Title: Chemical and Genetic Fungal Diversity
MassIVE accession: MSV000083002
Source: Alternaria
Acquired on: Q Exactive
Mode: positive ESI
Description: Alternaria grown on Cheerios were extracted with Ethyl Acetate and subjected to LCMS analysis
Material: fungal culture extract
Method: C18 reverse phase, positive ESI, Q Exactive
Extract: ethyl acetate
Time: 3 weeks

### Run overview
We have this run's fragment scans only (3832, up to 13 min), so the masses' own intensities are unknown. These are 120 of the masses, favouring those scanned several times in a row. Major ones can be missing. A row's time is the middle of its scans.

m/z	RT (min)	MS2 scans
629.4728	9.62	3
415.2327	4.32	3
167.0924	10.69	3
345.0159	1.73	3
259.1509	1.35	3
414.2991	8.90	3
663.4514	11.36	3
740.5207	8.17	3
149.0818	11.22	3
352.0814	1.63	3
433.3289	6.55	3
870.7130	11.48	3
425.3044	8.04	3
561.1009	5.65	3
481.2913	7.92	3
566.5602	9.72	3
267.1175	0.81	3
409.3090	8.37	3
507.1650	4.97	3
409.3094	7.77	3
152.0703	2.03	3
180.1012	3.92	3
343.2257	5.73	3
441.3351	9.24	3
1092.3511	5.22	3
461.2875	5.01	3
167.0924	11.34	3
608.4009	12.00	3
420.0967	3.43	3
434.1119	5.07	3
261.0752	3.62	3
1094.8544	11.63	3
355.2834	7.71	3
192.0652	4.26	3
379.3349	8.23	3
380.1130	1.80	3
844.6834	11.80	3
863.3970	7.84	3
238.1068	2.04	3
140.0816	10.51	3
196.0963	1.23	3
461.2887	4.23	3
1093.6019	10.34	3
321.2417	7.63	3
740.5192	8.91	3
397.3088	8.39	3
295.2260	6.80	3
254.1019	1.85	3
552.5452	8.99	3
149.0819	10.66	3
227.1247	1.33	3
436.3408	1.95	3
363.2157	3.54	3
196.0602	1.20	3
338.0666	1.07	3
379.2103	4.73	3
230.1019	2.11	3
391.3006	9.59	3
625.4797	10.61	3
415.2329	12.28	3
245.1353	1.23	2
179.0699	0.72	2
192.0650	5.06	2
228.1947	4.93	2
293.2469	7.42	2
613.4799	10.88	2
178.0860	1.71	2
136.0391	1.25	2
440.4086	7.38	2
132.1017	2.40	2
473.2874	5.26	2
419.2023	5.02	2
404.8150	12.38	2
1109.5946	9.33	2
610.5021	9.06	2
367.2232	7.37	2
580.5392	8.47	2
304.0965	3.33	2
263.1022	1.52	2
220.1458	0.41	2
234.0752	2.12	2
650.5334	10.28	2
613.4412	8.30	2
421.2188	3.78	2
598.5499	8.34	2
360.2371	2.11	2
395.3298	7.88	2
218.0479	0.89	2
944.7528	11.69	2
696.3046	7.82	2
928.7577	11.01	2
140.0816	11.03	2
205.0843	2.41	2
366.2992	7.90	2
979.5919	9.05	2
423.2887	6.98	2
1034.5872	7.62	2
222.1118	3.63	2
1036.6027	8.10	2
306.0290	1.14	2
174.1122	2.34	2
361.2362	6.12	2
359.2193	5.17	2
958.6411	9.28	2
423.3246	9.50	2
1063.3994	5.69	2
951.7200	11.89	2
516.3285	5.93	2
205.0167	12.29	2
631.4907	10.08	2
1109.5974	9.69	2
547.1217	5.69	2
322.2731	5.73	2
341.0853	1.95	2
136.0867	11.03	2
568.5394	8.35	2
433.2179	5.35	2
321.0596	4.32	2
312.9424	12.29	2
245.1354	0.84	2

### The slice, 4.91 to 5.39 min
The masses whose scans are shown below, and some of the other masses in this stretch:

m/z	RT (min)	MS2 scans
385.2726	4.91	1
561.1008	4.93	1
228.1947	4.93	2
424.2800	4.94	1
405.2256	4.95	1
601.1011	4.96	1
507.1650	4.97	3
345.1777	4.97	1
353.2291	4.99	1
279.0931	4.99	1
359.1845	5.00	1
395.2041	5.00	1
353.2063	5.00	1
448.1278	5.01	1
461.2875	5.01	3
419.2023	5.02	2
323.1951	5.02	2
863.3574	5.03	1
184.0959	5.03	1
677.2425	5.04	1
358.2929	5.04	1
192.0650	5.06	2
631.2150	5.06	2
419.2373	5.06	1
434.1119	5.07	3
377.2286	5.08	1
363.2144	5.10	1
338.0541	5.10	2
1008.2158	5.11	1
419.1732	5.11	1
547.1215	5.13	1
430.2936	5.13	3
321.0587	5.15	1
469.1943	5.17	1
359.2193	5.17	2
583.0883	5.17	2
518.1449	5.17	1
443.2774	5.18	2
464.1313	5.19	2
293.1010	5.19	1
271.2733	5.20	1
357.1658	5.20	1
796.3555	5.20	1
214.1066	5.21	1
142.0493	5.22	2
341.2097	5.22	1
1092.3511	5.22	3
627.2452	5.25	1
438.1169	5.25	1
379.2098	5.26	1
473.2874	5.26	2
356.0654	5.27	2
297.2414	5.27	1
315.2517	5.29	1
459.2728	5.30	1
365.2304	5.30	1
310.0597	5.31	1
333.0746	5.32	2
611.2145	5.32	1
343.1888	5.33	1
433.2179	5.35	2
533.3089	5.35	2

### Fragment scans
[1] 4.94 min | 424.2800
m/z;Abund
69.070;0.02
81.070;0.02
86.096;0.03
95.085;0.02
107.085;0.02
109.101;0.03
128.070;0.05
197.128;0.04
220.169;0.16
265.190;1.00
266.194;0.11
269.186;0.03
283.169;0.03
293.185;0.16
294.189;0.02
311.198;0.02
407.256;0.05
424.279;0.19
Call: Likely formula C22H37N3O5 ([M+H]+, ion C22H38N3O5+). Confidence 0.75. Likely class: Carboxylic acids and derivatives.
Peaks:
  128.070 C6H10NO2+
  220.169 C14H22NO+
  265.190 C15H25N2O2+ (C7H13NO3 lost)
  293.185 C16H25N2O3+ (C6H13NO2 lost)
  424.279 C22H38N3O5+ (precursor)

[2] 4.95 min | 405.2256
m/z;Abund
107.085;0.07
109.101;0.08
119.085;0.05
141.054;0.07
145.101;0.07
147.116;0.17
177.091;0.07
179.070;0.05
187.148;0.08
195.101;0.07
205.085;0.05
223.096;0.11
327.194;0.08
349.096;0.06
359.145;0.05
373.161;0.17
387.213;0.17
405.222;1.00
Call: Low-mass fragments fit 147.116 C11H15+, 145.101 C11H13+, 141.054 C7H9O3+, 119.085 C9H11+, 109.101 C8H13+, 107.085 C8H11+.

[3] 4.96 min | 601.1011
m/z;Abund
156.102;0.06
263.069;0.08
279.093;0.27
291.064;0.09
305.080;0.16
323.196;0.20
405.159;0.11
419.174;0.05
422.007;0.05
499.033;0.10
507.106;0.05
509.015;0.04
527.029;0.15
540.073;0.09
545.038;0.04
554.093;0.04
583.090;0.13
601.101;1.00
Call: Losses from the precursor: H2O to 583.090, C4H8 to 545.038. Low-mass fragments fit 156.102 C8H14NO2+.

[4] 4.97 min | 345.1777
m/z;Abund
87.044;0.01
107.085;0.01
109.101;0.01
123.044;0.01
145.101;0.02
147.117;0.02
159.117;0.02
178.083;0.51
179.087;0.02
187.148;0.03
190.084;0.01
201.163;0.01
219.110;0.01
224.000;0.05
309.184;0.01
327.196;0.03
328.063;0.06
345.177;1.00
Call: Ion formula probably C17H26N2NaO4+. This ion alone may not settle the call. Confidence 0.80.
Peaks:
  145.101 C11H13+
  178.083 C8H13NNaO2+ (C9H13NO2 lost)
  187.148 C14H19+ (C3H7N2NaO4 lost)
  345.177 C17H26N2NaO4+ (precursor)

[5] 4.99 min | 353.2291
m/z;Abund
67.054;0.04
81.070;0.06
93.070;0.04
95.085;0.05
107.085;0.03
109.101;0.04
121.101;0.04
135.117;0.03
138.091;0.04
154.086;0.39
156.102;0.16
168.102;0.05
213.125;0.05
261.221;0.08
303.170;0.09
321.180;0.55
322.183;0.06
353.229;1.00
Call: Likely formula C18H34O5 ([M+Na]+, ion C18H34NaO5+). Some main peaks are unassigned, so the spectrum may be mixed.

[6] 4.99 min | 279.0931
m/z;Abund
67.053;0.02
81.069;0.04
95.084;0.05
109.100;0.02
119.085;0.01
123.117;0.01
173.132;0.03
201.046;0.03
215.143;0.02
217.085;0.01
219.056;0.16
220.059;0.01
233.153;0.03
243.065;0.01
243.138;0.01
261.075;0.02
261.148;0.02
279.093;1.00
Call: Ion formula probably C18H16OP+. A better scan would help confirm this.

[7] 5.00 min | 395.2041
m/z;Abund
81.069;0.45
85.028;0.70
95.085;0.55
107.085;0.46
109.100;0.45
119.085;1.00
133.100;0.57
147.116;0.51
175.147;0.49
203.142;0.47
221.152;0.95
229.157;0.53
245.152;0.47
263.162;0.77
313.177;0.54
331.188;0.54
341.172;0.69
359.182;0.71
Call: Likely formula C21H30O7 ([M+H]+, ion C21H31O7+). A better scan would help confirm this. Confidence 0.79.
Candidates for C21H30O7 [M+H]+, with the chance of each:
  Emerone C, Cc1oc(=O)c2c(c1C)OC1(C)C(C2)C(C)C(C)(O)OC1C(O)C(=O)C(C)C, p=0.28
  other, p=0.72
Peaks:
  81.069 C6H9+
  85.028 C4H5O2+
  95.085 C7H11+
  107.085 C8H11+
  109.100 C8H13+
  119.085 C9H11+
  133.100 C10H13+
  147.116 C11H15+
  175.147 C13H19+
  203.142 C14H19O+ (C7H12O6 lost)

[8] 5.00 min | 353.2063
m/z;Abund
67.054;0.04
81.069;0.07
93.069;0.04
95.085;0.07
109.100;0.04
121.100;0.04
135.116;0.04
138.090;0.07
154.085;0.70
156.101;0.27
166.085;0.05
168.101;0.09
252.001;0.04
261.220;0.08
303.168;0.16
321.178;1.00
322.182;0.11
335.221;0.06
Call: Ion formula probably C18H29N2O5+.

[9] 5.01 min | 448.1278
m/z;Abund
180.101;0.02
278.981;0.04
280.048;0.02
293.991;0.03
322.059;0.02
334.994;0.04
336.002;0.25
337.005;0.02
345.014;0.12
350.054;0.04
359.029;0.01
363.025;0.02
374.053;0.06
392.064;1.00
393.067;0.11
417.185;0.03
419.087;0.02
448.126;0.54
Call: Reads as metal adduct ion. Confidence 0.50.

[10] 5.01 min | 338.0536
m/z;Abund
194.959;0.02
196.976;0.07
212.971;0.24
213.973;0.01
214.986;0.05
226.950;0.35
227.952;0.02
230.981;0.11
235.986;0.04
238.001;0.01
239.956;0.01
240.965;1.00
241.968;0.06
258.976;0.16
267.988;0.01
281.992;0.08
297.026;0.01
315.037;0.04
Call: Reads as inorganic or metal-containing ion. Confidence 0.80.

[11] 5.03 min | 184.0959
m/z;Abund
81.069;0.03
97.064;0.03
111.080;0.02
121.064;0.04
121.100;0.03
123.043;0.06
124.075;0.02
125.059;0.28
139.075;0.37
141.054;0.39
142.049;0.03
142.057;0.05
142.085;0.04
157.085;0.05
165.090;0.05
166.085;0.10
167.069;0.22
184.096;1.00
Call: Composition C9H14NO3+; not identified further. Confidence 0.99.
Peaks:
  81.069 C6H9+ (C3H5NO3 lost)
  97.064 C6H9O+ (C3H5NO2 lost)
  111.080 C7H11O+ (C2H3NO2 lost)
  121.064 C8H9O+ (CH5NO2 lost)
  123.043 C7H7O2+ (C2H7NO lost)
  124.075 C7H10NO+ (C2H4O2 lost)
  125.059 C7H9O2+ (C2H5NO lost)
  139.075 C8H11O2+ (CH3NO lost)
  141.054 C7H9O3+ (C2H5N lost)
  142.049 C6H8NO3+ (C3H6 lost)
  142.085 C7H12NO2+ (C2H2O lost)
  157.085 C8H13O3+ (HCN lost)
  167.069 C9H11O3+ (NH3 lost)
  184.096 C9H14NO3+ (precursor)

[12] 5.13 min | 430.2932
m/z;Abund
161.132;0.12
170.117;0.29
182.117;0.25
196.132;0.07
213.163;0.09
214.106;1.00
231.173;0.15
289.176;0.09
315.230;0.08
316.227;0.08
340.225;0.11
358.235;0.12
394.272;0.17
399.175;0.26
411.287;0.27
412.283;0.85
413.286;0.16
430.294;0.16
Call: C26H39NO4, [M+H]+: c1(C(=O)C2C3C(C)CC(C)CC3C=CC2C2(C)OC2C)c(O)c(C(C)CC)n(C)c1O or an isomer (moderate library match).
Peaks:
  161.132 C12H17+
  170.117 C9H16NO2+
  182.117 C10H16NO2+
  196.132 C11H18NO2+
  213.163 C16H21+
  214.106 C10H16NO4+
  231.173 C16H23O+ (C10H17NO3 lost)
  316.227 C20H30NO2+ (C6H10O2 lost)
  394.272 C26H36NO2+ (2 H2O lost)
  412.283 C26H38NO3+ (H2O lost)
  430.294 C26H40NO4+ (precursor)

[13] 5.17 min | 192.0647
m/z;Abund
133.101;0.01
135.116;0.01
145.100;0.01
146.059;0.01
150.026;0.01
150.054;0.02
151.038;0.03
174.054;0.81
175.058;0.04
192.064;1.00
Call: Composition C10H10NO3+; not identified further. Confidence 1.00.
Peaks:
  174.054 C10H8NO2+ (H2O lost)
  192.064 C10H10NO3+ (precursor)

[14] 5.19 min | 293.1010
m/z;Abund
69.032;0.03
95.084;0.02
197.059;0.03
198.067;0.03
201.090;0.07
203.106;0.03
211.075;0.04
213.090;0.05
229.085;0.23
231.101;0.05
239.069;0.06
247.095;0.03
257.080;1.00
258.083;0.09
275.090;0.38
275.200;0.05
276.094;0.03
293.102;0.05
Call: Level 2: Altenuene | C15H16O6 | [M+H]+ | COc1cc(O)c2c(c1)C1=CC(O)C(O)CC1(C)OC2=O. Belongs to Benzopyrans.
Peaks:
  69.032 C4H5O+
  197.059 C13H9O2+
  201.090 C13H13O2+ (C2H4O4 lost)
  203.106 C13H15O2+ (C2H2O4 lost)
  211.075 C14H11O2+
  213.090 C14H13O2+ (CH4O4 lost)
  229.085 C14H13O3+ (CH2O2 + H2O lost)
  231.101 C14H15O3+ (CH2O3 lost)
  239.069 C15H11O3+ (3 H2O lost)
  257.080 C15H13O4+ (2 H2O lost)
  275.090 C15H15O5+ (H2O lost)
  293.102 C15H17O6+ (precursor)

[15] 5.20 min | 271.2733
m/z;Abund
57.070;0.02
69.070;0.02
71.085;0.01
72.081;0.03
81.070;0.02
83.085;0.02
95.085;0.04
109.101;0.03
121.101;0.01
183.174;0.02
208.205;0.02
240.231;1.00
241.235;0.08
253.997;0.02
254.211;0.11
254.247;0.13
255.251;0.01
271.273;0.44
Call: Tentatively N-[3-(methylamino)propyl]dodecanamide, CCCCCCCCCCCC(=O)NCCCNC or a related isomer (C16H34N2O, [M+H]+). Confidence 0.65.
Peaks:
  240.231 C15H30NO+ (CH5N lost)
  254.247 C16H32NO+ (NH3 lost)
  271.273 C16H35N2O+ (precursor)

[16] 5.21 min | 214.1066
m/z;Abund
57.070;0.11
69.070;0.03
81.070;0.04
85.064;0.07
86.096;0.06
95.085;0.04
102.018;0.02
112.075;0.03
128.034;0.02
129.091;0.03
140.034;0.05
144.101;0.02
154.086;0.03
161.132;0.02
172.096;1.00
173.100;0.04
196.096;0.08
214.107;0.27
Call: Composition C10H16NO4+; not identified further. Confidence 1.00.
Peaks:
  57.070 C4H9+ (C6H7NO4 lost)
  85.064 C5H9O+ (C5H7NO3 lost)
  86.096 C5H12N+ (C5H4O4 lost)
  95.085 C7H11+ (C3H5NO4 lost)
  140.034 C6H6NO3+ (C4H10O lost)
  172.096 C8H14NO3+ (C2H2O lost)
  196.096 C10H14NO3+ (H2O lost)
  214.107 C10H16NO4+ (precursor)

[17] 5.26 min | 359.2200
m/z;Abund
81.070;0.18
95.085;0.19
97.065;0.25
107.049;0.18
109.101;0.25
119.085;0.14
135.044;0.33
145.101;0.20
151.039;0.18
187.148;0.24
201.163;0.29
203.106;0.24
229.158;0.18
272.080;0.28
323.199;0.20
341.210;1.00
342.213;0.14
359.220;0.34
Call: Composition C22H31O4+; not identified further. Confidence 1.00.
Peaks:
  81.070 C6H9+
  95.085 C7H11+
  97.065 C6H9O+
  107.049 C7H7O+
  109.101 C8H13+
  119.085 C9H11+
  135.044 C8H7O2+
  145.101 C11H13+
  151.039 C8H7O3+
  187.148 C14H19+ (C8H12O4 lost)
  201.163 C15H21+ (C7H10O4 lost)
  203.106 C13H15O2+ (C9H16O2 lost)
  229.158 C16H21O+ (C6H10O3 lost)
  323.199 C22H27O2+ (2 H2O lost)
  341.210 C22H29O3+ (H2O lost)
  359.220 C22H31O4+ (precursor)

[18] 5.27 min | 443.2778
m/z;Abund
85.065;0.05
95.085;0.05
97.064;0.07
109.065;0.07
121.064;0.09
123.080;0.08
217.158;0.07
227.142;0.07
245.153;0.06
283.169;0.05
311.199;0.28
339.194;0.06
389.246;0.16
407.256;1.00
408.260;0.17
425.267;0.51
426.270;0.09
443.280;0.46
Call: Composition C27H39O5+; not identified further. Confidence 1.00.
Peaks:
  85.065 C5H9O+
  95.085 C7H11+
  97.064 C6H9O+
  109.065 C7H9O+
  121.064 C8H9O+
  123.080 C8H11O+
  217.158 C15H21O+
  227.142 C16H19O+
  245.153 C16H21O2+ (C11H18O3 lost)
  283.169 C19H23O2+ (C8H16O3 lost)
  311.199 C21H27O2+ (C6H12O3 lost)
  339.194 C22H27O3+ (C5H12O2 lost)
  389.246 C27H33O2+ (3 H2O lost)
  407.256 C27H35O3+ (2 H2O lost)
  425.267 C27H37O4+ (H2O lost)
  443.280 C27H39O5+ (precursor)

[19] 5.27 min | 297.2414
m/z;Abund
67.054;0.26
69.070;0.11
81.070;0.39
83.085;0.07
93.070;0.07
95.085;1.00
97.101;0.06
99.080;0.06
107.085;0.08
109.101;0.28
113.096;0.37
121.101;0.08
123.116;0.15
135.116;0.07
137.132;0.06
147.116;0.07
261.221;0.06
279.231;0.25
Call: Composition C18H33O3+; not identified further. Confidence 1.00.
Peaks:
  67.054 C5H7+
  69.070 C5H9+
  81.070 C6H9+
  83.085 C6H11+
  93.070 C7H9+
  95.085 C7H11+
  97.101 C7H13+
  99.080 C6H11O+ (C12H22O2 lost)
  107.085 C8H11+ (C10H22O3 lost)
  109.101 C8H13+ (C10H20O3 lost)
  113.096 C7H13O+ (C11H20O2 lost)
  121.101 C9H13+ (C9H20O3 lost)
  123.116 C9H15+ (C9H18O3 lost)
  135.116 C10H15+ (C8H18O3 lost)
  137.132 C10H17+ (C8H16O3 lost)
  147.116 C11H15+
  261.221 C18H29O+ (2 H2O lost)
  279.231 C18H31O2+ (H2O lost)

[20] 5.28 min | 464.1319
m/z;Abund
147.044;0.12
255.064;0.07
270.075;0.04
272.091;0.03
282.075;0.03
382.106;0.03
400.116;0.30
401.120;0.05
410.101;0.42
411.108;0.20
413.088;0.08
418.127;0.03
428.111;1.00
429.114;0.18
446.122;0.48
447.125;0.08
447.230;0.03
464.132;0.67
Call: Likely formula C25H21NO8 ([M+H]+, ion C25H22NO8+). Confidence 0.99.
Peaks:
  147.044 C9H7O2+
  255.064 C15H11O4+
  270.075 C15H12NO4+ (C10H10O4 lost)
  400.116 C24H18NO5+ (CH2O2 + H2O lost)
  410.101 C25H16NO5+ (3 H2O lost)
  411.108 C22H19O8+ (C3H3N lost)
  428.111 C25H18NO6+ (2 H2O lost)
  446.122 C25H20NO7+ (H2O lost)
  464.132 C25H22NO8+ (precursor)

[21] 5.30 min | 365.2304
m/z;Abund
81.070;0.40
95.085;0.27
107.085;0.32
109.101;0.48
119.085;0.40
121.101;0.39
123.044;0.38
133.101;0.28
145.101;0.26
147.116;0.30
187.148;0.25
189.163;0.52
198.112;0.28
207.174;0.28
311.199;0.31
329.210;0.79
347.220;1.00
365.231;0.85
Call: Composition C21H33O5+; not identified further. Confidence 1.00. Likely class: Prenol lipids.
Peaks:
  81.070 C6H9+
  95.085 C7H11+
  107.085 C8H11+
  109.101 C8H13+
  119.085 C9H11+
  121.101 C9H13+
  123.044 C7H7O2+
  133.101 C10H13+
  145.101 C11H13+
  147.116 C11H15+
  187.148 C14H19+ (C7H14O5 lost)
  189.163 C14H21+ (C7H12O5 lost)
  207.174 C14H23O+ (C7H10O4 lost)
  311.199 C21H27O2+ (3 H2O lost)
  329.210 C21H29O3+ (2 H2O lost)
  347.220 C21H31O4+ (H2O lost)
  365.231 C21H33O5+ (precursor)

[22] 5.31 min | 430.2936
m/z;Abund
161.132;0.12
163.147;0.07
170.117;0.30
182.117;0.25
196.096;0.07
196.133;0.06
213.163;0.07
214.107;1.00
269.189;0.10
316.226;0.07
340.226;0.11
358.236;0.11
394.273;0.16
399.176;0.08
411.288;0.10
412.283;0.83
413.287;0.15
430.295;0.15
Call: C26H39NO4, [M+H]+, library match (level 2). SMILES CCC(C)c1c(O)c(C(=O)C2C3C(C)CC(C)CC3C=CC2C2(C)OC2C)c(O)n1C.
Peaks:
  161.132 C12H17+
  163.147 C12H19+
  170.117 C9H16NO2+ (*c1c(O)c(C(C)CC)n(C)c1O)
  182.117 C10H16NO2+
  196.096 C10H14NO3+ (*C(=O)c1c(O)c(C(C)CC)n(C)c1O)
  196.133 C11H18NO2+
  213.163 C16H21+
  214.107 C10H16NO4+
  316.226 C20H30NO2+ (C6H10O2 lost)
  340.226 C22H30NO2+ (C4H10O2 lost)
  358.236 C22H32NO3+ (*C1C=CC2CC(C)CC(C)C2C1C(=O)c1c(O)c(C(C)CC)n(C)c1O)
  394.273 C26H36NO2+ (2 H2O lost)
  412.283 C26H38NO3+ (H2O lost)
  430.295 C26H40NO4+ (precursor)

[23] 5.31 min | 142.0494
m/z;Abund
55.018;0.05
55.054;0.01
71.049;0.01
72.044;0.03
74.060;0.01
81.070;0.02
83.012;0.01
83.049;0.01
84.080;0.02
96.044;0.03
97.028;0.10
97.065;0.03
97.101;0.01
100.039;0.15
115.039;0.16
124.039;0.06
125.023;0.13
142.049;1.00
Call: Composition C6H8NO3+; not identified further. Confidence 0.99.
Peaks:
  55.018 C3H3O+ (C3H5NO2 lost)
  55.054 C4H7+ (C2HNO3 lost)
  71.049 C4H7O+ (C2HNO2 lost)
  72.044 C3H6NO+ (C3H2O2 lost)
  83.012 C4H3O2+ (C2H5NO lost)
  83.049 C5H7O+ (CHNO2 lost)
  96.044 C5H6NO+ (CH2O2 lost)
  97.028 C5H5O2+ (CH3NO lost)
  100.039 C4H6NO2+ (C2H2O lost)
  115.039 C5H7O3+ (HCN lost)
  124.039 C6H6NO2+ (H2O lost)
  125.023 C6H5O3+ (NH3 lost)
  142.049 C6H8NO3+ (precursor)

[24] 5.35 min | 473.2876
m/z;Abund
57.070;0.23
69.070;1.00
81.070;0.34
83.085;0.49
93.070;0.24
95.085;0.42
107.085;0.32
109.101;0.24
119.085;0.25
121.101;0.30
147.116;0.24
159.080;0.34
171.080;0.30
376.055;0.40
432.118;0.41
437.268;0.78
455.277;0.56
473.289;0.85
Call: Composition C28H41O6+; not identified further. Confidence 1.00.
Peaks:
  57.070 C4H9+
  69.070 C5H9+
  81.070 C6H9+
  83.085 C6H11+
  93.070 C7H9+
  95.085 C7H11+
  107.085 C8H11+
  109.101 C8H13+
  119.085 C9H11+
  121.101 C9H13+
  147.116 C11H15+
  159.080 C11H11O+
  171.080 C12H11O+
  437.268 C28H37O4+ (2 H2O lost)
  455.277 C28H39O5+ (H2O lost)
  473.289 C28H41O6+ (precursor)

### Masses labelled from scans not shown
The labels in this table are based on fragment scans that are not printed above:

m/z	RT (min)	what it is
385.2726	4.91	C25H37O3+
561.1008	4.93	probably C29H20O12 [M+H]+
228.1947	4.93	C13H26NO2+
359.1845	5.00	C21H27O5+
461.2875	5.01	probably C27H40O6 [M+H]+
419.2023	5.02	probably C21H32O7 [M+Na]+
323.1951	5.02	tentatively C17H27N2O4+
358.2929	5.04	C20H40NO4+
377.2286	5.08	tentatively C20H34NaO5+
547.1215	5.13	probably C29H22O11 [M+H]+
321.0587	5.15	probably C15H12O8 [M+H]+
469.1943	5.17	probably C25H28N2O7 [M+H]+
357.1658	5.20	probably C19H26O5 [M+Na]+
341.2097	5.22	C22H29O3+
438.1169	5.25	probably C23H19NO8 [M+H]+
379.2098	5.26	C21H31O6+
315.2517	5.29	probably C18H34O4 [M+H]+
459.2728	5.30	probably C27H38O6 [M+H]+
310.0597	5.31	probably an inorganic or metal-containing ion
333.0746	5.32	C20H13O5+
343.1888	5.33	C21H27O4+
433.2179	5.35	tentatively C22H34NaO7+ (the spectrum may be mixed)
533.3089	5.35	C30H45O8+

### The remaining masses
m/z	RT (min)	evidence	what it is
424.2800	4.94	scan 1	probably C22H37N3O5 [M+H]+
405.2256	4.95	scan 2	no label
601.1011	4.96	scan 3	no label
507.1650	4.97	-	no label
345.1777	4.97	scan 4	tentatively C17H26N2NaO4+
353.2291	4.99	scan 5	probably C18H34O5 [M+Na]+ (the spectrum may be mixed)
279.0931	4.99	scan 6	tentatively C18H16OP+
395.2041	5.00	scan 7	probably C21H30O7 [M+H]+
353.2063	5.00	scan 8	tentatively C18H29N2O5+
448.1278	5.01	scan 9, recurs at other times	probably a metal adduct ion (perhaps background, or a peak's tail)
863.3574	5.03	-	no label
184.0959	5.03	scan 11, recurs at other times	C9H14NO3+ (perhaps background, or a peak's tail)
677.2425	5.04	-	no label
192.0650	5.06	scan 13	C10H10NO3+
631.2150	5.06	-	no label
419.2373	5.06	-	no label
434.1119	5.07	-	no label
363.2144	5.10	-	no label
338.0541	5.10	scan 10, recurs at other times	probably an inorganic or metal-containing ion (perhaps background, or a peak's tail)
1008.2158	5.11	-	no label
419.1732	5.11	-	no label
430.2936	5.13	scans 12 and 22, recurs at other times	putatively CCC(C)c1c(O)c(C(=O)C2C3C(C)CC(C)CC3C=CC2C2(C)OC2C)c(O)n1C, C26H39NO4 [M+H]+ (perhaps background, or a peak's tail)
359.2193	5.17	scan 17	C22H31O4+
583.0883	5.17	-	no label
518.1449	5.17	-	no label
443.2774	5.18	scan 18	C27H39O5+
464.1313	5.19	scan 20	probably C25H21NO8 [M+H]+
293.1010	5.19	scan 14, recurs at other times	putatively Altenuene, C15H16O6 [M+H]+ (perhaps background, or a peak's tail)
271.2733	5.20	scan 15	tentatively N-[3-(methylamino)propyl]dodecanamide or an isomer, C16H34N2O [M+H]+, usually a lab contaminant
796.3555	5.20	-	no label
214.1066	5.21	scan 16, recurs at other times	C10H16NO4+ (perhaps background, or a peak's tail)
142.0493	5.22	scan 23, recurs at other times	C6H8NO3+ (perhaps background, or a peak's tail)
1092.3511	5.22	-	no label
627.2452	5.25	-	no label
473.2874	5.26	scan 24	C28H41O6+
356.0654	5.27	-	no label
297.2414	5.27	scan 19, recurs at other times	C18H33O3+ (perhaps background, or a peak's tail)
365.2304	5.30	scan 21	C21H33O5+
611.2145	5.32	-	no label